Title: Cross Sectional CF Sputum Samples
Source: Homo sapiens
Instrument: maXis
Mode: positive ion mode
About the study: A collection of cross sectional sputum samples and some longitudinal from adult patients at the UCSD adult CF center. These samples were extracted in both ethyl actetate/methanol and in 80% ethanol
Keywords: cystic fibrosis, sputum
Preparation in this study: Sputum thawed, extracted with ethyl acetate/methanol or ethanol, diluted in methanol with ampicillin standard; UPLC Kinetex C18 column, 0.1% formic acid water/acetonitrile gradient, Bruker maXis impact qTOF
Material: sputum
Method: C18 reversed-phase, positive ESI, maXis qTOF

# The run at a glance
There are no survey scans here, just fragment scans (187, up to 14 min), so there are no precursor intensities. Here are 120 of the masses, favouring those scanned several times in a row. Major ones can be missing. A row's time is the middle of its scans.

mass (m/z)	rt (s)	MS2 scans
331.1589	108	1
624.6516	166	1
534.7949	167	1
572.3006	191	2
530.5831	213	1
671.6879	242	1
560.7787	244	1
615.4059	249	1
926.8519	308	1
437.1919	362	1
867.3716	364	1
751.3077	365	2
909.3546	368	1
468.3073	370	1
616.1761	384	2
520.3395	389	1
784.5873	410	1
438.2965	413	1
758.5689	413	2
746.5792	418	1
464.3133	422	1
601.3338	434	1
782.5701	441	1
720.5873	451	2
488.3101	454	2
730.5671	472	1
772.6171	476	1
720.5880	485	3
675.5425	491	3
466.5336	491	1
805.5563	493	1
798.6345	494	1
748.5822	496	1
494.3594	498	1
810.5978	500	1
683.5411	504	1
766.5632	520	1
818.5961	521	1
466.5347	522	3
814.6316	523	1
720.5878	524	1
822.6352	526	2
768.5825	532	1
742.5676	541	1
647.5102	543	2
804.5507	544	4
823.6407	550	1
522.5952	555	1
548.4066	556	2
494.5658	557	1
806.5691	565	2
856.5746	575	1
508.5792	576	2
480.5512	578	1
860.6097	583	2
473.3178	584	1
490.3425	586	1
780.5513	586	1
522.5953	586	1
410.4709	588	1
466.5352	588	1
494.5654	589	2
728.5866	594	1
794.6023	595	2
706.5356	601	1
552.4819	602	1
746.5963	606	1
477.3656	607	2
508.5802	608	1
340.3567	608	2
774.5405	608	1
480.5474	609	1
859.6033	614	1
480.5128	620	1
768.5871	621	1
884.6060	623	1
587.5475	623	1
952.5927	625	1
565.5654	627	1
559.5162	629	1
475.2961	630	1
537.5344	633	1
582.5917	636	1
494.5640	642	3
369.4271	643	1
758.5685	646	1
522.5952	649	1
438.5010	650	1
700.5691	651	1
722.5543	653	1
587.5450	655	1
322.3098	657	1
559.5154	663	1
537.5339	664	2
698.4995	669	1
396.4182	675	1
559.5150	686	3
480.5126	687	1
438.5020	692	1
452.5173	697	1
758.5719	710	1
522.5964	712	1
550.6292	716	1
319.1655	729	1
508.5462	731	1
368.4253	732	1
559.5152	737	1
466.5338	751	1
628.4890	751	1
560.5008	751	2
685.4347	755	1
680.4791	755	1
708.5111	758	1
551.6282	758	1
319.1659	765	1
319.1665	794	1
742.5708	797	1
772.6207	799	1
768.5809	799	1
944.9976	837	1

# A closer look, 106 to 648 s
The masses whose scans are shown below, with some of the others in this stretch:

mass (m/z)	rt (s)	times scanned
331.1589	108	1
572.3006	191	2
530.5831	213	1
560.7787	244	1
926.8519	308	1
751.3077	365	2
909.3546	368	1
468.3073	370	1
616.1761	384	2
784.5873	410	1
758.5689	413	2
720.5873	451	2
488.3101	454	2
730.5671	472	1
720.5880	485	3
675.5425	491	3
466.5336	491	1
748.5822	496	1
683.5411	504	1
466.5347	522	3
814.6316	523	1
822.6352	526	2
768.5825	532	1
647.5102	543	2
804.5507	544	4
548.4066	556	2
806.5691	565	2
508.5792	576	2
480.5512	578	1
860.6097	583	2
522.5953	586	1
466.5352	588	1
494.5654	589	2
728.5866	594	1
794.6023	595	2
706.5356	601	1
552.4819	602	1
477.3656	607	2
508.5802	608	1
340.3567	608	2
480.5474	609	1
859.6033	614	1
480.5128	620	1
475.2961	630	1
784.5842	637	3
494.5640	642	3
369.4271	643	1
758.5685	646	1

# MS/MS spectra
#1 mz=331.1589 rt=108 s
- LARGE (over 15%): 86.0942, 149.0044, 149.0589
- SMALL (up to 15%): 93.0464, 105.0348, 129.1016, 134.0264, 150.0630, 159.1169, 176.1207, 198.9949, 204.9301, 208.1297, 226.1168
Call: Low-mass fragments fit 159.1169 C12H15+. No formula scored well. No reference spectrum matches.

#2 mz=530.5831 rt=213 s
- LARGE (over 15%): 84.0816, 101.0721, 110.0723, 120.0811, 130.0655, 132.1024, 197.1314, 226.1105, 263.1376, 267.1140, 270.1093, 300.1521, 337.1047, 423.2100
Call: Low-mass fragments fit 132.1024 C6H14NO2+, 130.0655 C9H8N+, 120.0811 C8H10N+, 84.0816 C5H10N+. No formula scored well. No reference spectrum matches.

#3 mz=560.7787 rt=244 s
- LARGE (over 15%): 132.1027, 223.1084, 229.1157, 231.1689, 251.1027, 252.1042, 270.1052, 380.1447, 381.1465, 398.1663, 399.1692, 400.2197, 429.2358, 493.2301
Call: Low-mass fragments fit 132.1027 C6H14NO2+. No formula scored well. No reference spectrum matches.

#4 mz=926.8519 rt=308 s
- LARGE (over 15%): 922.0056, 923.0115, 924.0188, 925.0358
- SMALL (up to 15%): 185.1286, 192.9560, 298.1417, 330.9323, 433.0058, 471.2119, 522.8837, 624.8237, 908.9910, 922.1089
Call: Ion formula probably C60H112NO5+. Some main peaks are unassigned, so the spectrum may be mixed.

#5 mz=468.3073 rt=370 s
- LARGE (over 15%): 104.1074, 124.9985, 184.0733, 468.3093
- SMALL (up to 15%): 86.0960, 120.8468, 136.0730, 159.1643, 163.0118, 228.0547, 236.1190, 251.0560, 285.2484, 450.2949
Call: Fragments are those of a lysophosphatidylcholine. Mass fits LPC 14:0, C22H46NO7P, as [M+H]+. The spectrum gives chain length, not branching or attachment site.
Peaks:
- 468.3093 = precursor
- 450.2949 = C22H45NO6P+ (loss of H2O)
- 228.0547 = C10H13O4P+•
- 104.1074 = C5H14NO+
- 86.0960 = C5H12N+

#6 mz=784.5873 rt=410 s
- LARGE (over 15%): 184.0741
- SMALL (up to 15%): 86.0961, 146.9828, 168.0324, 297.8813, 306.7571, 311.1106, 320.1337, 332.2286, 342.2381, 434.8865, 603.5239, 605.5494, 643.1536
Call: Probably PC 36:3, C44H82NO8P, as [M+H]+.
Peaks:
- 605.5494 = C39H73O4+ (loss of C5H10NO4P)
- 342.2381 = C15H37NO5P+
- 86.0961 = C5H12N+

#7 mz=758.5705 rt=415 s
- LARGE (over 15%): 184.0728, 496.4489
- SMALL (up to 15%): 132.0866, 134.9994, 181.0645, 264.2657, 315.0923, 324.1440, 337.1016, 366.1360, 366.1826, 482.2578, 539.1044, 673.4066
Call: PC 34:2, C42H80NO8P, [M+H]+; phosphatidylcholine by its class-specific fragments. Only the total of carbons and double bonds is known.
Peaks:
- 181.0645 = C13H9O+

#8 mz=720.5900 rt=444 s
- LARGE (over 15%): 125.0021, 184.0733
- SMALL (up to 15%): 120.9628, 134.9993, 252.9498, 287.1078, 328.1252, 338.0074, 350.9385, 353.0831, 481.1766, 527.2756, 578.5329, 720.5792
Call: Lipid: PC O-32:0 (C40H82NO7P, [M+H]+). Sum composition; the individual chains are not resolved.

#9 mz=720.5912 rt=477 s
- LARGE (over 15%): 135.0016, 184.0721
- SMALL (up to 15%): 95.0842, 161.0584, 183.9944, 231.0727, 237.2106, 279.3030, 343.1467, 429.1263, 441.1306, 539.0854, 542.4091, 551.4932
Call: ether phosphatidylcholine; PC O-32:0; C40H82NO7P; [M+H]+. Sum composition; the individual chains are not resolved.
Peaks:
- 279.3030 = C20H39+

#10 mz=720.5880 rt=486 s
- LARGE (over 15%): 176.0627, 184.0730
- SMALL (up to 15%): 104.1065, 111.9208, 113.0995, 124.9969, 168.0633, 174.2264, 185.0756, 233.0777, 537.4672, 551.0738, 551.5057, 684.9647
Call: Lipid: PC O-32:0 (C40H82NO7P, [M+H]+).
Peaks:
- 537.4672 = C30H66O5P+ (loss of C10H17NO2)
- 233.0777 = C6H18O7P+
- 104.1065 = C5H14NO+

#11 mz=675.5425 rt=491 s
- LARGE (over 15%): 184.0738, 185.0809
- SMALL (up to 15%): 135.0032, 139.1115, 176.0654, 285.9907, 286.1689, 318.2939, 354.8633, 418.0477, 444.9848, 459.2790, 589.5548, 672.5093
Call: sphingomyelin; SM 32:1;O2; C37H75N2O6P; [M+H]+. Only the total of carbons and double bonds is known.
Peaks:
- 139.1115 = C9H15O+

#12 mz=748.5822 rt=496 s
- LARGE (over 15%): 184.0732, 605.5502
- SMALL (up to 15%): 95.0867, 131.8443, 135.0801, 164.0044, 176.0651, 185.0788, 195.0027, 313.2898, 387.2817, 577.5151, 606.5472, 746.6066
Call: PC 33:0, C41H82NO8P, [M+H]+; phosphatidylcholine by its class-specific fragments.
Peaks:
- 606.5472 = C38H72NO4+
- 605.5502 = C39H73O4+
- 577.5151 = C37H69O4+
- 313.2898 = C23H37+
- 135.0801 = C9H11O+

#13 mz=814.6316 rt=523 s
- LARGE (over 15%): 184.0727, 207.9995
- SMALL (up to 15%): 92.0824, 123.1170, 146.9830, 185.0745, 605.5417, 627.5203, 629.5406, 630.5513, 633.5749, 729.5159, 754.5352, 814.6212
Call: Probably PC 38:2, C46H88NO8P, as [M+H]+.
Peaks:
- 207.9995 = C5H7NO6P+
- 146.9830 = C4H4O4P+
- 123.1170 = C9H15+

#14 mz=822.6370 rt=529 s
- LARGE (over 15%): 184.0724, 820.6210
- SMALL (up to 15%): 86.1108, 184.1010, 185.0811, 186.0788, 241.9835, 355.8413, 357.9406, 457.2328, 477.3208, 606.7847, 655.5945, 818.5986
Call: ether phosphatidylcholine; PC O-40:5; C48H88NO7P; [M+H]+. Only the total of carbons and double bonds is known.
Peaks:
- 457.2328 = C23H38O7P+
- 241.9835 = C8H5NO6P+
- 185.0811 = C9H13O4+

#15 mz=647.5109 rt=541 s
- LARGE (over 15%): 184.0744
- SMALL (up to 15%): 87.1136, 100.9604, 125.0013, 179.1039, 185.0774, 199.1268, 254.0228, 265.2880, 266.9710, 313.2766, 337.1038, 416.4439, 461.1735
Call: [M+H]+ of SM 30:1;O2, C35H71N2O6P (rule-based lipid annotation). Only the total of carbons and double bonds is known.
Peaks:
- 265.2880 = C19H37+

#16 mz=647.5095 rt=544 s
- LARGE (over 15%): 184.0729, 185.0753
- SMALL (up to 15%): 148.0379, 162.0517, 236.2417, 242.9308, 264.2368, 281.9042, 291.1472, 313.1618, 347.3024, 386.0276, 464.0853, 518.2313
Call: Level 3: SM 30:1;O2 | C35H71N2O6P | [M+H]+.

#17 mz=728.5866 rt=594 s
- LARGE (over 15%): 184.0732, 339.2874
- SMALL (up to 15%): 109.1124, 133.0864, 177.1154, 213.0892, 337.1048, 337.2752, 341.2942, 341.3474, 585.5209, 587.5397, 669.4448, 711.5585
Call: Neutral losses: NH3 to 711.5585. Low-mass fragments fit 133.0864 C6H13O3+. No formula scored well. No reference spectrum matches.

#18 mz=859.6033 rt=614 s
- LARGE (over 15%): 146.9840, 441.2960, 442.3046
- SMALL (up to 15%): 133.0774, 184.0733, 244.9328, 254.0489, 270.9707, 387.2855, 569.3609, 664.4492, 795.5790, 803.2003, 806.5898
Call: Ion formula probably C52H84NaO8+. This spectrum alone may not be enough to confirm it.
Peaks:
- 569.3609 = C36H50NaO4+
- 441.2960 = C26H42NaO4+
- 387.2855 = C23H40NaO3+

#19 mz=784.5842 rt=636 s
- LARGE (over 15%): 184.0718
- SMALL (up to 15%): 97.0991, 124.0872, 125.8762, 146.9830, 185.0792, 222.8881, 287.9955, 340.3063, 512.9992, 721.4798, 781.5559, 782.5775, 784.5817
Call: The ion is C44H83NO8P+. Class: Glycerophospholipids.
Peaks:
- 146.9830 = C4H4O4P+

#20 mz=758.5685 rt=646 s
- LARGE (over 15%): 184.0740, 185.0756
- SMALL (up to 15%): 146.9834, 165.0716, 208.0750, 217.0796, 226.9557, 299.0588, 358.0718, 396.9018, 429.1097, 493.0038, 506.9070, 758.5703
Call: Lipid PC 34:2 (C42H80NO8P, [M+H]+); chains and positions are not fixed.
Peaks:
- 758.5703 = precursor
- 208.0750 = C14H10NO+
- 146.9834 = C4H4O4P+

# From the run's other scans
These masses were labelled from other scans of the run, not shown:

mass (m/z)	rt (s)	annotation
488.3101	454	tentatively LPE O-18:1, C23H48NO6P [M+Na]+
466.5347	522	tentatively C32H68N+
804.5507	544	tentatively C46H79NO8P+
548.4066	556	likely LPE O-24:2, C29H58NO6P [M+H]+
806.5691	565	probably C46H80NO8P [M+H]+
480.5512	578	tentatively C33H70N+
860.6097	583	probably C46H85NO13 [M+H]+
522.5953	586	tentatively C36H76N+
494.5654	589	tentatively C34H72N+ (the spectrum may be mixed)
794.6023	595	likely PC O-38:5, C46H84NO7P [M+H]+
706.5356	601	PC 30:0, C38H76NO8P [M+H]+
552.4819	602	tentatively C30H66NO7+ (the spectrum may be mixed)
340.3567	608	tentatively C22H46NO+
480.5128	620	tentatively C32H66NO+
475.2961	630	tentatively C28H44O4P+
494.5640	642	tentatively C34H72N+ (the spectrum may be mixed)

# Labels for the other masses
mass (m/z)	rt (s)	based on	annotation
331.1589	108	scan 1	not assigned
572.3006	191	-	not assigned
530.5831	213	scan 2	not assigned
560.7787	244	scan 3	not assigned
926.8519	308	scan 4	tentatively C60H112NO5+ (the spectrum may be mixed)
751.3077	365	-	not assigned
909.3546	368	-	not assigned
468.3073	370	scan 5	LPC 14:0, C22H46NO7P [M+H]+
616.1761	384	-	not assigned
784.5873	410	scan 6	likely PC 36:3, C44H82NO8P [M+H]+
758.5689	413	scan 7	PC 34:2, C42H80NO8P [M+H]+
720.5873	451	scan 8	PC O-32:0, C40H82NO7P [M+H]+
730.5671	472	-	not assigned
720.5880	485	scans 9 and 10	PC O-32:0, C40H82NO7P [M+H]+
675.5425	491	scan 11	SM 32:1;O2, C37H75N2O6P [M+H]+
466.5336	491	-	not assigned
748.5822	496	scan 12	PC 33:0, C41H82NO8P [M+H]+
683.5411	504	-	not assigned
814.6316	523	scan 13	likely PC 38:2, C46H88NO8P [M+H]+
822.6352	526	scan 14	PC O-40:5, C48H88NO7P [M+H]+
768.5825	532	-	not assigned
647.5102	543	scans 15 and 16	SM 30:1;O2, C35H71N2O6P [M+H]+
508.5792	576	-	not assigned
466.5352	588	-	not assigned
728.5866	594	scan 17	not assigned
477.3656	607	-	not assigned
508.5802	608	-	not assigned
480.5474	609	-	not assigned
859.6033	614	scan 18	tentatively C52H84NaO8+
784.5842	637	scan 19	C44H83NO8P+
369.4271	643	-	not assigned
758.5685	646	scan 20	PC 34:2, C42H80NO8P [M+H]+